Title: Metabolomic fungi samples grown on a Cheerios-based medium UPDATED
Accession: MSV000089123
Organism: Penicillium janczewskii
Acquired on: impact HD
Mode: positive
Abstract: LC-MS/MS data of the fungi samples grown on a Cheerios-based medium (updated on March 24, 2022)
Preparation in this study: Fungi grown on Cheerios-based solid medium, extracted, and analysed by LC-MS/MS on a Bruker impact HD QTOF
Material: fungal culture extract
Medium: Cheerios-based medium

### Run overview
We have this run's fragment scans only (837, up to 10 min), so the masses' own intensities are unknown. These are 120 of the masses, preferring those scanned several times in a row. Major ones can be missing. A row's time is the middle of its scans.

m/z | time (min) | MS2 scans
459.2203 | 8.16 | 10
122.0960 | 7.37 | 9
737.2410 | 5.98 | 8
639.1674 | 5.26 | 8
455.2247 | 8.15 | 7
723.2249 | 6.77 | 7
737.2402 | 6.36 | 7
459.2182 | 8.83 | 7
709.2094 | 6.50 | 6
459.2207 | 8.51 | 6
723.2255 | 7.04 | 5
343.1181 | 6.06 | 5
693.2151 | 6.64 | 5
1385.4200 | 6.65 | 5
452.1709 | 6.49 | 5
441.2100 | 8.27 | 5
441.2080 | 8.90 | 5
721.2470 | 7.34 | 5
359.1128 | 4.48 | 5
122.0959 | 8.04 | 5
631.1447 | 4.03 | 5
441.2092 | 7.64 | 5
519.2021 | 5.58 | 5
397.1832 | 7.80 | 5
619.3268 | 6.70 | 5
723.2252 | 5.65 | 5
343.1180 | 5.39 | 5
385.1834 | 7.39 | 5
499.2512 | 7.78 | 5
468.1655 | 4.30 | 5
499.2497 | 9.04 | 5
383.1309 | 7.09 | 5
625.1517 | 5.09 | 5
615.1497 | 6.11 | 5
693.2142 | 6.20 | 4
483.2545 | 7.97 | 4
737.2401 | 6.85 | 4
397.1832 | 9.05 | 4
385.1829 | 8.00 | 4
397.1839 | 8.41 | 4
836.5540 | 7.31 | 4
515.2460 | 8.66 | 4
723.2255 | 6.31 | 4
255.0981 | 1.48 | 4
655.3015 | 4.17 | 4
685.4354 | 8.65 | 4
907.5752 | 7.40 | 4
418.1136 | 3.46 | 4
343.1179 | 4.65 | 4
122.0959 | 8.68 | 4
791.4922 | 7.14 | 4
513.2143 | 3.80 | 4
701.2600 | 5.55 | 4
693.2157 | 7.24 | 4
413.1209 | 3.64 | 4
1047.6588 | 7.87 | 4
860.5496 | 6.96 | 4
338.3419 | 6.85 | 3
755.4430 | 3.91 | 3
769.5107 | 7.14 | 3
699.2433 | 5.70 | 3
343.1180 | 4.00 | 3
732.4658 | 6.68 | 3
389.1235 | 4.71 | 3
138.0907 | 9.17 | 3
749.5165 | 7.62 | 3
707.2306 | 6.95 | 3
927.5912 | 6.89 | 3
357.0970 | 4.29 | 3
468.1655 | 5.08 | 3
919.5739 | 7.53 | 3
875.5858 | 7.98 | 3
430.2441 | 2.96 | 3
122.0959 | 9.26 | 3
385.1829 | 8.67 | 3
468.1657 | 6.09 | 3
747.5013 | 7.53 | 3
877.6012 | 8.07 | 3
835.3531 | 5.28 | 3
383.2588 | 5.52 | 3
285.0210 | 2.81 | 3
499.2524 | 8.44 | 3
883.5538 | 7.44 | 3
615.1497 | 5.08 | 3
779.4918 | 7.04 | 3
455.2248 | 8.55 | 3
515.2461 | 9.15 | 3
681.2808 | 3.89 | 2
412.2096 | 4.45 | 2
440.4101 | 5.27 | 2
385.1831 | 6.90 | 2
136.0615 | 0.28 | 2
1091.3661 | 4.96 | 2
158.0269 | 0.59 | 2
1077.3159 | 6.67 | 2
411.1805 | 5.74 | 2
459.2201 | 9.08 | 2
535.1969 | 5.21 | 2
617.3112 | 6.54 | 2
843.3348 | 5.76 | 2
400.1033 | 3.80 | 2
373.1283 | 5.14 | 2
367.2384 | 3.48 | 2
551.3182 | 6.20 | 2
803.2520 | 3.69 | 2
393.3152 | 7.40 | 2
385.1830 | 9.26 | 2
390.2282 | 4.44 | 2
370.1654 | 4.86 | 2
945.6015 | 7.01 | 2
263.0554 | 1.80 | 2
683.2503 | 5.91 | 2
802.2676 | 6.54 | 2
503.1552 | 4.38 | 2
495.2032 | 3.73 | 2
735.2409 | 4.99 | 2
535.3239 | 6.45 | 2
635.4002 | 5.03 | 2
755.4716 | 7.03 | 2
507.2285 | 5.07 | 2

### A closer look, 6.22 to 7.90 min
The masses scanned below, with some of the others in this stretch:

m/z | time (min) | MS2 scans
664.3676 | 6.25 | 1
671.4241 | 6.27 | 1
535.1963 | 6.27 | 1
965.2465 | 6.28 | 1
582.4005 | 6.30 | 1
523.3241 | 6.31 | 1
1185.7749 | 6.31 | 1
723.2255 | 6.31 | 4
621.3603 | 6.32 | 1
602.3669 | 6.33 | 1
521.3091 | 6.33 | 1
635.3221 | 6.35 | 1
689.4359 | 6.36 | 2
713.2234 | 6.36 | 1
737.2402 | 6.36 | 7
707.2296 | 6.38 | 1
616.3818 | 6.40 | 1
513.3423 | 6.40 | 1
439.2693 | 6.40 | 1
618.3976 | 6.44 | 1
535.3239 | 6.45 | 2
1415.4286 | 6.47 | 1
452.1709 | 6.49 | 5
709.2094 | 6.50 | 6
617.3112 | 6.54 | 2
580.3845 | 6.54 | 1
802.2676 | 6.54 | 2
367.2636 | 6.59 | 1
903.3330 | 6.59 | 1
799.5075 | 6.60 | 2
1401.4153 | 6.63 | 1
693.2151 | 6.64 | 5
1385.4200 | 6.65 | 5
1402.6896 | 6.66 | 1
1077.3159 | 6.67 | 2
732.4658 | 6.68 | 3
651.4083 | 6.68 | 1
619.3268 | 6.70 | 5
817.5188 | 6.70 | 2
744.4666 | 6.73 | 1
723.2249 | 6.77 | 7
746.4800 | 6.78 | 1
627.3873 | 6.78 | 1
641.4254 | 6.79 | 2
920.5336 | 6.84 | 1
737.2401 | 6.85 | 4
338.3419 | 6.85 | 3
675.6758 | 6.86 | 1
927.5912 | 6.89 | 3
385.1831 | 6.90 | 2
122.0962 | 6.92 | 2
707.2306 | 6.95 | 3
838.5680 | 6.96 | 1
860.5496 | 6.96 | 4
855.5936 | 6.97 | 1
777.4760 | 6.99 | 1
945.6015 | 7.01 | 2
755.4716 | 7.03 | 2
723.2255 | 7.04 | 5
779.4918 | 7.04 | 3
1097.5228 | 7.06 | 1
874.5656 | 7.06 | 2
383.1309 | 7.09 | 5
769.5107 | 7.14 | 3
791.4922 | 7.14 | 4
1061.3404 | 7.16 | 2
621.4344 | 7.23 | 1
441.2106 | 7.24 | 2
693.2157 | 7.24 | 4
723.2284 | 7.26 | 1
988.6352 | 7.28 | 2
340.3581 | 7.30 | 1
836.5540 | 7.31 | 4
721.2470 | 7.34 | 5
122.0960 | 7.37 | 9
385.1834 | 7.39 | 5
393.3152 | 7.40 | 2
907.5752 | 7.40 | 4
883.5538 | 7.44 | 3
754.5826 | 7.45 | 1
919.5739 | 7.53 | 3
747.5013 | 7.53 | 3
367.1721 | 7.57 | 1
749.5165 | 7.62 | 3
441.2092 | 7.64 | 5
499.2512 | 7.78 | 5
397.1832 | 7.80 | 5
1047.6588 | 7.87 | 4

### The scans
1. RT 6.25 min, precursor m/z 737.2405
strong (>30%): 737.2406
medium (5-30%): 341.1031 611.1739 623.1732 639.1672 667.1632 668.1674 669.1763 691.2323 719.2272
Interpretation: Losses from the precursor: H2O to 719.2272, CH2O2 to 691.2323, C5H8 to 669.1763. Formula: undetermined. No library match.

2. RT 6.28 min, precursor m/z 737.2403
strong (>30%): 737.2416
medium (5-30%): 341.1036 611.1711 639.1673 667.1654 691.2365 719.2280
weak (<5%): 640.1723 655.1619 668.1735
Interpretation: Losses from the precursor: H2O to 719.2280. Tentative formulas, best first: C33H41N2O17+ 0.72. Top candidate: [M+H]+ of C33H40N2O17. If C33H41N2O17+: assigned product ions: 719.2280 C33H39N2O16+, 691.2365 C32H39N2O15+, 611.1711 C26H31N2O15+. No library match.

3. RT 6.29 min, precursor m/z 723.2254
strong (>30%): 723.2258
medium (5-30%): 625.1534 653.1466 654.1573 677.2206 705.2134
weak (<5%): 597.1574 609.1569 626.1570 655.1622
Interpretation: Ion C43H28FN8O3+; neutral C43H27FN8O3, RDBE 34; structure open.
Peaks: 705.2134 = C43H26FN8O2+ (H2O lost); 677.2206 = C42H26FN8O+ (CH2O2 lost); 655.1622 = C38H20FN8O3+ (C5H8 lost)

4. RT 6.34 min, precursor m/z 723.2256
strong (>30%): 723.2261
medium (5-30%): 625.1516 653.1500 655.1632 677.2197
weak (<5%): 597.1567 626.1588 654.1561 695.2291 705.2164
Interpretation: Losses from the precursor: CO to 695.2291, CH2O2 to 677.2197, C5H8 to 655.1632. Formula: undetermined. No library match.

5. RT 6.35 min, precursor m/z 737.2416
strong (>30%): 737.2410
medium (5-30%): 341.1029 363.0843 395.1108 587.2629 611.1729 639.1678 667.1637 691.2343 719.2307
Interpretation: Formula only (level 4): C36H44BrF3N2O6, [M+H]+.
Peaks: 737.2410 = C36H45BrF3N2O6+ precursor; 719.2307 = C36H43BrF3N2O5+ (H2O lost); 691.2343 = C35H43BrF3N2O4+ (CH2O2 lost); 667.1637 = C31H35BrF3N2O6+ (C5H10 lost)

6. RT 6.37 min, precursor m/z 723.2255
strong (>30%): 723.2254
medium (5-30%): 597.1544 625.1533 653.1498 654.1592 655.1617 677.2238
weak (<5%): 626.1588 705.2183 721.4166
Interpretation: C40H29F2N8O4+ fits the precursor's mass; [M+H]+ of C40H28F2N8O4. Structure not assigned.
Peaks: 723.2254 = C40H29F2N8O4+ precursor; 705.2183 = C40H27F2N8O3+ (H2O lost); 677.2238 = C39H27F2N8O2+ (CH2O2 lost); 655.1617 = C35H21F2N8O4+ (C5H8 lost); 654.1592 = C40H20F2N6O2+•; 653.1498 = C35H19F2N8O4+ (C5H10 lost); 597.1544 = C38H21N4O4+

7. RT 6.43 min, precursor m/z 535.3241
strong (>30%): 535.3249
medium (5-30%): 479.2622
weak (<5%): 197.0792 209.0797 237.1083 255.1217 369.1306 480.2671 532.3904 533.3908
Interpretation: Best ion formula, uncertain: C28H48NaO8+.
Peaks: 535.3249 = C28H48NaO8+ precursor; 479.2622 = C24H40NaO8+ (C4H8 lost); 255.1217 = C13H19O5+; 237.1083 = C11H18NaO4+; 209.0797 = C11H13O4+

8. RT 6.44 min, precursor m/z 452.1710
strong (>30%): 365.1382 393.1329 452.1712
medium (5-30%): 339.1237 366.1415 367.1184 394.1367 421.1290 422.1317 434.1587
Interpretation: Losses from the precursor: H2O to 434.1587. Formula: undetermined. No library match.

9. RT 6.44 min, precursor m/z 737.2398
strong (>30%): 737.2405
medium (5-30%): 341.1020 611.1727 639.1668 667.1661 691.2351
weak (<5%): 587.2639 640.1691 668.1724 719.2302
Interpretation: Tentative formulas, best first: C37H43N2O10P2+ 0.08. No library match.

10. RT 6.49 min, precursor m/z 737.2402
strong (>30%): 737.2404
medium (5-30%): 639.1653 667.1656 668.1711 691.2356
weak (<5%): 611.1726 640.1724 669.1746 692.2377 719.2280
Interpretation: Losses from the precursor: H2O to 719.2280, C5H8 to 669.1746. Formula: undetermined. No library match.

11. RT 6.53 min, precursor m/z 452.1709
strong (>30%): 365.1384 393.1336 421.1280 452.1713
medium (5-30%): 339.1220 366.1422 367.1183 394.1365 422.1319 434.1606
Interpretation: Losses from the precursor: CH5N to 421.1280. Tentative formulas, best first: C20H31NNaO7S+ 0.16. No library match.

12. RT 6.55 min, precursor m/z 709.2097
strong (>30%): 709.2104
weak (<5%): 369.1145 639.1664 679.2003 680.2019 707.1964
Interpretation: Tentative formulas, best first: C40H37O10S+ 0.21; C34H38NaO15+ 0.11. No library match.

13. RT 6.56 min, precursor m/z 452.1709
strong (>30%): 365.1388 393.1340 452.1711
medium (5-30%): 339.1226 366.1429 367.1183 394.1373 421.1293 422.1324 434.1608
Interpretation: Precursor ion composition C25H26NO7+; no structure assigned.
Peaks: 452.1711 = C25H26NO7+ precursor; 434.1608 = C25H24NO6+ (H2O lost); 421.1293 = C24H21O7+ (CH5N lost); 393.1340 = C23H21O6+ (C2H5NO lost); 367.1183 = C21H19O6+ (C4H7NO lost); 365.1388 = C22H21O5+ (C3H5NO2 lost); 339.1226 = C20H19O5+

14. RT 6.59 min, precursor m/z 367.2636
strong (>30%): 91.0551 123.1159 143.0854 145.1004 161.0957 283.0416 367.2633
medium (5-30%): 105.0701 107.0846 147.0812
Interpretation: Best ion formula, uncertain: C25H35O2+.

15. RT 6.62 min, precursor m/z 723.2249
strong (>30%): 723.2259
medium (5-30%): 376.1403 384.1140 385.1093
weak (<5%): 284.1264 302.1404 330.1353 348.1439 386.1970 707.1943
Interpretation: Tentative formulas, best first: C32H39N2O17+ 0.14. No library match.

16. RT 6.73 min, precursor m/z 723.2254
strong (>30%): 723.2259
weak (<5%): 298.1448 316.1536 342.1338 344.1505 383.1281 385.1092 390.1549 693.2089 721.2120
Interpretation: Formula: undetermined. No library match.

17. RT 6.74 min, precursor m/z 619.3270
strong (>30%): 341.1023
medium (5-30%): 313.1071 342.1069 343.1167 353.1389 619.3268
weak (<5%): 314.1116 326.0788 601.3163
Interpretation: Tentative formulas, best first: C32H52NaO8S+ 0.12. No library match.

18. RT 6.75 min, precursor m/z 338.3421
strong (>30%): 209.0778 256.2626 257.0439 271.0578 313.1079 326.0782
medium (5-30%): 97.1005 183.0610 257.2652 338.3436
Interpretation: Likely formula C22H43NO ([M+H]+, ion C22H44NO+). Much of the strong signal is not assigned to this ion.

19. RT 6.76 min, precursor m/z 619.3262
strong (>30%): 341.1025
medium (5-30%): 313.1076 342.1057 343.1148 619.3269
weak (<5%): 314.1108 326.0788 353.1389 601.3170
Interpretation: Tentative formulas, best first: C32H52NaO8S+ 0.15; C38H51O3S2+ 0.11; C35H48NaO8+ 0.08. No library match.

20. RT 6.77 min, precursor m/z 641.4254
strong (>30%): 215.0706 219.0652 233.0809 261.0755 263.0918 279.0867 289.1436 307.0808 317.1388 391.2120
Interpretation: Best ion formula, uncertain: C35H61O10+. Another ion of the same compound would help confirm this.
Peaks: 317.1388 = C18H21O5+; 307.0808 = C15H15O7+; 289.1436 = C17H21O4+; 279.0867 = C14H15O6+; 263.0918 = C14H15O5+; 261.0755 = C14H13O5+; 233.0809 = C13H13O4+; 219.0652 = C12H11O4+; 215.0706 = C13H11O3+

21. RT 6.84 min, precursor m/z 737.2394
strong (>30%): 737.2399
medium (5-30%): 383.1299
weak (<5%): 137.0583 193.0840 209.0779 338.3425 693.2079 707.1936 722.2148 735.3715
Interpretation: Formula: undetermined. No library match.

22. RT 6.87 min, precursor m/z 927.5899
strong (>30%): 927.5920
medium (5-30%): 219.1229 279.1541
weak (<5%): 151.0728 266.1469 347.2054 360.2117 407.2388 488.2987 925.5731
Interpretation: Formula: undetermined. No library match.

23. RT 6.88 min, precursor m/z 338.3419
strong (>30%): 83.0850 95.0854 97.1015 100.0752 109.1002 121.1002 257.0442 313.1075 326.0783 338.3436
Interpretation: Low-mass fragments fit 97.1015 C7H13+, 95.0854 C7H11+, 83.0850 C6H11+. Formula: undetermined. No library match.

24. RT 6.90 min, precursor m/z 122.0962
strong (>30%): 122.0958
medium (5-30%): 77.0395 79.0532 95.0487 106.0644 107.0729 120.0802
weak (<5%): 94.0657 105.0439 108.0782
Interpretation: Likely formula C8H11N ([M+H]+, ion C8H12N+).
Chance of each structure for C8H11N [M+H]+: 2,4,6-Trimethylpyridine, Cc1cc(C)nc(C)c1, p=0.21; 3,5-Xylidine, Cc1cc(C)cc(N)c1, p=0.04; 2,3-Xylidine, Cc1cccc(N)c1C, p=0.03; 2,4-Dimethylaniline, Cc1ccc(N)c(C)c1, p=0.03; other, p=0.69
Peaks: 122.0958 = C8H12N+ precursor; 107.0729 = C7H9N+•; 106.0644 = C7H8N+ (CH4 lost); 94.0657 = C6H8N+ (C2H4 lost); 79.0532 = C6H7+ (C2H5N lost)

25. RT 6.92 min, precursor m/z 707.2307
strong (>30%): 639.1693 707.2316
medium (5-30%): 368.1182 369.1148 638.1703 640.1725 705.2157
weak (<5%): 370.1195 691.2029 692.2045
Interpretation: Tentative formulas, best first: C32H39N2O16+ 0.65. If C32H39N2O16+: fragments: 638.1703 C28H32NO16+, 369.1148 C12H21N2O11+, 368.1182 C13H22NO11+. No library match.

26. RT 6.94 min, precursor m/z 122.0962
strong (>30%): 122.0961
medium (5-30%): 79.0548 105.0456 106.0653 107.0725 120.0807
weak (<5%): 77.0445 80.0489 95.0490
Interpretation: Likely formula C8H11N ([M+H]+, ion C8H12N+). Likely class: Pyridines and derivatives.
Chance of each structure for C8H11N [M+H]+: 2,4,6-Trimethylpyridine, Cc1cc(C)nc(C)c1, p=0.38; 2,3,6-trimethylpyridine, Cc1ccc(C)c(C)n1, p=0.04; other, p=0.58
Peaks: 122.0961 = C8H12N+ precursor; 107.0725 = C7H9N+•; 106.0653 = C7H8N+ (CH4 lost); 80.0489 = C5H6N+ (C3H6 lost); 79.0548 = C6H7+ (C2H5N lost)

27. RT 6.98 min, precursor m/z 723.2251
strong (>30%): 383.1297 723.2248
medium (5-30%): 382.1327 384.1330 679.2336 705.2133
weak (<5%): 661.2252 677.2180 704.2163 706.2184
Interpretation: Formula C35H42BrF3N2O6 ([M+H]+), rings plus double bonds: 14. No structure assigned.
Peaks: 723.2248 = C35H43BrF3N2O6+ precursor; 705.2133 = C35H41BrF3N2O5+ (H2O lost); 679.2336 = C34H43BrF3N2O4+ (CO2 lost); 677.2180 = C34H41BrF3N2O4+ (CH2O2 lost)

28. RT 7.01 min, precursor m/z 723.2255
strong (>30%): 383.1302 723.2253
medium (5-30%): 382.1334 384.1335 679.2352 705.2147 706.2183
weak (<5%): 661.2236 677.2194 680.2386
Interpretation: Losses from the precursor: H2O to 705.2147, CO2 to 679.2352. Tentative formulas, best first: C32H38F2N4O11P+ 0.78; C43H36N2O7P+ 0.15. Top candidate: [M+H]+ of C32H37F2N4O11P. If C32H38F2N4O11P+: assigned product ions: 705.2147 C32H36F2N4O10P+, 679.2352 C31H38F2N4O9P+, 677.2194 C31H36F2N4O9P+. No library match.

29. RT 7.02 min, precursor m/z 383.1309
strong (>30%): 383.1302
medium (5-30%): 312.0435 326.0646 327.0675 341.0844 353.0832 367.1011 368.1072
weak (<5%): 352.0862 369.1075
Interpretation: Losses from the precursor: C4H8 to 327.0675. Tentative formulas, best first: C16H24NaO9+ 0.11. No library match.

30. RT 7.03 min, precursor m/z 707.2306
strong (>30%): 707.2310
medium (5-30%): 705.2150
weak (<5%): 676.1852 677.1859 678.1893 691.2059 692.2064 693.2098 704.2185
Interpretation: Tentative formulas, best first: C32H39N2O16+ 0.14. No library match.

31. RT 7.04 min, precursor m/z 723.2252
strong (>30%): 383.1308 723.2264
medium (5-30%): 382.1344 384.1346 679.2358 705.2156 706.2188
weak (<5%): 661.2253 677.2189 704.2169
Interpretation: Tentative formulas, best first: C32H39N2O17+ 0.52. Top candidate: [M+H]+ of C32H38N2O17. If C32H39N2O17+: assigned product ions: 705.2156 C32H37N2O16+, 679.2358 C31H39N2O15+, 677.2189 C31H37N2O15+, 661.2253 C31H37N2O14+, 382.1344 C14H24NO11+. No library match.

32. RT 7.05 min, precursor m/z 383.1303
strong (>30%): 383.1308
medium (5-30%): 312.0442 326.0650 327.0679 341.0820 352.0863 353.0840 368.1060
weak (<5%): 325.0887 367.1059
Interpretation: Losses from the precursor: CH5N to 352.0863, C3H6 to 341.0820, C4H8 to 327.0679. Tentative formulas, best first: C14H27N2O6S2+ 0.21. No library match.

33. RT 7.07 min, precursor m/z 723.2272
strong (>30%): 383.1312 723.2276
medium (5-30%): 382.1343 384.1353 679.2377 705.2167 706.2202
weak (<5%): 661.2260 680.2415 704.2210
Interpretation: Losses from the precursor: H2O to 705.2167, CO2 to 679.2377. Formula: undetermined. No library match.

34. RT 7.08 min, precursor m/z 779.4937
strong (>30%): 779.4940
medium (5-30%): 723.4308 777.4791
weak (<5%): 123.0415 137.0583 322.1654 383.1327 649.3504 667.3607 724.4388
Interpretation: Best ion formula, uncertain: C43H71O12+. This scan alone may not settle the call.

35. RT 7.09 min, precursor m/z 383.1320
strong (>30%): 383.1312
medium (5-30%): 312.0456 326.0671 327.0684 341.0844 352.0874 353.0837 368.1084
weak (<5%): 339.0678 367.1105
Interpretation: Losses from the precursor: C3H6 to 341.0844, C4H8 to 327.0684. Tentative formulas, best first: C16H24NaO9+ 0.15. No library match.

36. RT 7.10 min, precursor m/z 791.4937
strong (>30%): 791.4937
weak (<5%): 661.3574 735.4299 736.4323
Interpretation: Best ion formula, uncertain: C42H72NaO12+. This scan alone may not settle the call.
Peaks: 791.4937 = C42H72NaO12+ precursor; 735.4299 = C38H64NaO12+ (C4H8 lost); 661.3574 = C34H54NaO11+

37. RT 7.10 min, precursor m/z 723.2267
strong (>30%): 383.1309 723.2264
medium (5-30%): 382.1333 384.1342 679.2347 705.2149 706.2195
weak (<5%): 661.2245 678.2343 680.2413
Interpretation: Losses from the precursor: H2O to 705.2149, CO2 to 679.2347. Tentative formulas, best first: C43H36N2O7P+ 0.10. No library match.

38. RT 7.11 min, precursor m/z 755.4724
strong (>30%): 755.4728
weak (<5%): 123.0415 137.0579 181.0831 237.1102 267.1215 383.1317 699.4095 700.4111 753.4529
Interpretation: Best ion formula, uncertain: C42H68NaO10+.
Peaks: 755.4728 = C42H68NaO10+ precursor; 699.4095 = C38H60NaO10+ (C4H8 lost); 267.1215 = C14H19O5+; 237.1102 = C11H18NaO4+; 181.0831 = C8H14NaO3+; 137.0579 = C6H10NaO2+

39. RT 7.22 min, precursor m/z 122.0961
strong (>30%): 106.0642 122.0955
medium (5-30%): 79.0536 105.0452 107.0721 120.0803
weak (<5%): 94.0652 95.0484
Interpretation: Composition C8H12N+; not identified further.
Peaks: 122.0955 = C8H12N+ precursor; 107.0721 = C7H9N+•; 106.0642 = C7H8N+ (CH4 lost); 94.0652 = C6H8N+ (C2H4 lost); 79.0536 = C6H7+ (C2H5N lost)

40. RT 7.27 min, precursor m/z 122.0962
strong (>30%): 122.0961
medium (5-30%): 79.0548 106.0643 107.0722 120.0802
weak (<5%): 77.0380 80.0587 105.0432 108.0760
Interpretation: Composition C8H12N+; not identified further. Likely class: Pyridines and derivatives.
Peaks: 122.0961 = C8H12N+ precursor; 107.0722 = C7H9N+•; 106.0643 = C7H8N+ (CH4 lost); 79.0548 = C6H7+ (C2H5N lost); 77.0380 = C6H5+ (C2H7N lost)

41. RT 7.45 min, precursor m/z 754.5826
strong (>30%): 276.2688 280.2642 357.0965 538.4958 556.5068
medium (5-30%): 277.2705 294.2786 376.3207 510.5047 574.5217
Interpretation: Likely formula C43H79NO9 ([M+H]+, ion C43H80NO9+).
Peaks: 556.5068 = C37H66NO2+; 510.5047 = C36H64N+; 376.3207 = C24H42NO2+; 294.2786 = C19H36NO+; 280.2642 = C18H34NO+; 276.2688 = C19H34N+

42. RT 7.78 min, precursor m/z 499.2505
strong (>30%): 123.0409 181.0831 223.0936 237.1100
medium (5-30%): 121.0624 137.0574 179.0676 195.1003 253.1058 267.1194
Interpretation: Formula: undetermined. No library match.

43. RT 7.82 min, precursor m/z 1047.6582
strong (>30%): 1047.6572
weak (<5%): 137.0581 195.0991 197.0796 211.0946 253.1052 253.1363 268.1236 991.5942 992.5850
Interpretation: Losses from the precursor: C4H8 to 991.5942. Formula: undetermined. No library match.

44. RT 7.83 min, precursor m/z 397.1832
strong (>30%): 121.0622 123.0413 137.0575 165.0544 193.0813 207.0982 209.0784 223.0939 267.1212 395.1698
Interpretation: Likely formula C18H30O8 ([M+Na]+, ion C18H30NaO8+). This scan alone may not settle the call.
Peaks: 267.1212 = C14H19O5+; 223.0939 = C10H16NaO4+; 209.0784 = C9H14NaO4+; 207.0982 = C10H16NaO3+; 165.0544 = C9H9O3+; 137.0575 = C6H10NaO2+; 121.0622 = C6H10NaO+

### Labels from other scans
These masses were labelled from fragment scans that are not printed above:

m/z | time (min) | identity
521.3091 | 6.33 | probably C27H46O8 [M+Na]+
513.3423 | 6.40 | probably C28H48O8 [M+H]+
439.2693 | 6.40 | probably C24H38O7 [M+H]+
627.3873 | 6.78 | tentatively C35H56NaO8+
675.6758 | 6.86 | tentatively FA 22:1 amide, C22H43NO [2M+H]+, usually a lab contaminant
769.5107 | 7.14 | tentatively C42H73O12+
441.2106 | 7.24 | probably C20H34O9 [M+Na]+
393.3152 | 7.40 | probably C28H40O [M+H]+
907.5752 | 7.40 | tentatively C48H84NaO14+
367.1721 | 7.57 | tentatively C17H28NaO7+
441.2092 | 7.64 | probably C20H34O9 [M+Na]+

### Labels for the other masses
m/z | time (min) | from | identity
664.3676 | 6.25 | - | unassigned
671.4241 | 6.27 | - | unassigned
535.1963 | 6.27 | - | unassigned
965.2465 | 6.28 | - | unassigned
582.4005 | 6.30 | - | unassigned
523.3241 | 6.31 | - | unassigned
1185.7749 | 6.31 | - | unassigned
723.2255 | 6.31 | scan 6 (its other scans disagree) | probably C40H28F2N8O4 [M+H]+
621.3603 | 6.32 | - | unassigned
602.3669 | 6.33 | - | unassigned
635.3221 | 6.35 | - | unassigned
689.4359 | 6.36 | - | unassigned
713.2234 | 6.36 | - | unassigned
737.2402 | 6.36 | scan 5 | probably C36H44BrF3N2O6 [M+H]+
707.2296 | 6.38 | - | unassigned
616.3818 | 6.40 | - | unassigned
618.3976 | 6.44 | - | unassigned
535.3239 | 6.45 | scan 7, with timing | probably [M+Na]+ of the molecule that gives 513.3423 (C28H48O8)
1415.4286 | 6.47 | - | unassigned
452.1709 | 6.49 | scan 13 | C25H26NO7+
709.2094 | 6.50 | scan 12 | unassigned
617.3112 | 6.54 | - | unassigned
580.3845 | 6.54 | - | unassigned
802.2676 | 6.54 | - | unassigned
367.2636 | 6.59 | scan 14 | tentatively C25H35O2+
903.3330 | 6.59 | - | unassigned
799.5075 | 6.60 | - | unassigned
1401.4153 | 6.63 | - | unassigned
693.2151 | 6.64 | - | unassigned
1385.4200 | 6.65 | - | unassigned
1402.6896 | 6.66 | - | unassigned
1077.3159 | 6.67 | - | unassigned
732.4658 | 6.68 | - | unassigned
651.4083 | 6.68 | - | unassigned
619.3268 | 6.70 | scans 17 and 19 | unassigned
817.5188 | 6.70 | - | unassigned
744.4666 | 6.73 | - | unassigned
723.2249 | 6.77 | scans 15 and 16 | unassigned
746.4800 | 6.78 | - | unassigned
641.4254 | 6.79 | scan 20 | tentatively C35H61O10+
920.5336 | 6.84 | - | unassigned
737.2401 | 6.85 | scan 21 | unassigned
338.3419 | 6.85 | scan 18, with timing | probably [M+H]+ of the molecule that gives 675.6758 (tentatively FA 22:1 amide), usually a lab contaminant
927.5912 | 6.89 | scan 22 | unassigned
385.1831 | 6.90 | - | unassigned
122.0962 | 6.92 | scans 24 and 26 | probably C8H11N [M+H]+
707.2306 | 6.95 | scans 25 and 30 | unassigned
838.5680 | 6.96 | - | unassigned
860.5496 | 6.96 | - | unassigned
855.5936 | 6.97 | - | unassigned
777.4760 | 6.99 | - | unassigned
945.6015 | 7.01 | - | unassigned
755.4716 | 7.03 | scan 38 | tentatively C42H68NaO10+
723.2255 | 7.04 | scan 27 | probably C35H42BrF3N2O6 [M+H]+
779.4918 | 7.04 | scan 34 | tentatively C43H71O12+
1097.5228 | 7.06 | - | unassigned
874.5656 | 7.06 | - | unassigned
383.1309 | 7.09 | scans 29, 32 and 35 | unassigned
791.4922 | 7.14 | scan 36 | tentatively C42H72NaO12+
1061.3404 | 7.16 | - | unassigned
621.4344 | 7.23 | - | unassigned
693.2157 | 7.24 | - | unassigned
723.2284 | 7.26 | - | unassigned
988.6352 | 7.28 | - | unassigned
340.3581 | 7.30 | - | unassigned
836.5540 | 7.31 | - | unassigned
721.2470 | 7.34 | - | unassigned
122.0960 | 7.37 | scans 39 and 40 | C8H12N+
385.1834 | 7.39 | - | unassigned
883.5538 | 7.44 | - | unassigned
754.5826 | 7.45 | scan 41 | probably C43H79NO9 [M+H]+
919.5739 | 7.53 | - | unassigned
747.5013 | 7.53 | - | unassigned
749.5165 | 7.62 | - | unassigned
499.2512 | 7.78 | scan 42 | unassigned
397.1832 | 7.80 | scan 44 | probably C18H30O8 [M+Na]+
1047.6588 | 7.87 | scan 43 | unassigned

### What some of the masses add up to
- At 6.40 min, 2 masses probably come from one molecule, C28H48O8: 513.3423 [M+H]+ and 535.3239 [M+Na]+.
- At 6.86 min, 2 masses probably come from one molecule, tentatively FA 22:1 amide (C22H43NO), usually a lab contaminant: 675.6758 [2M+H]+ and 338.3419 [M+H]+.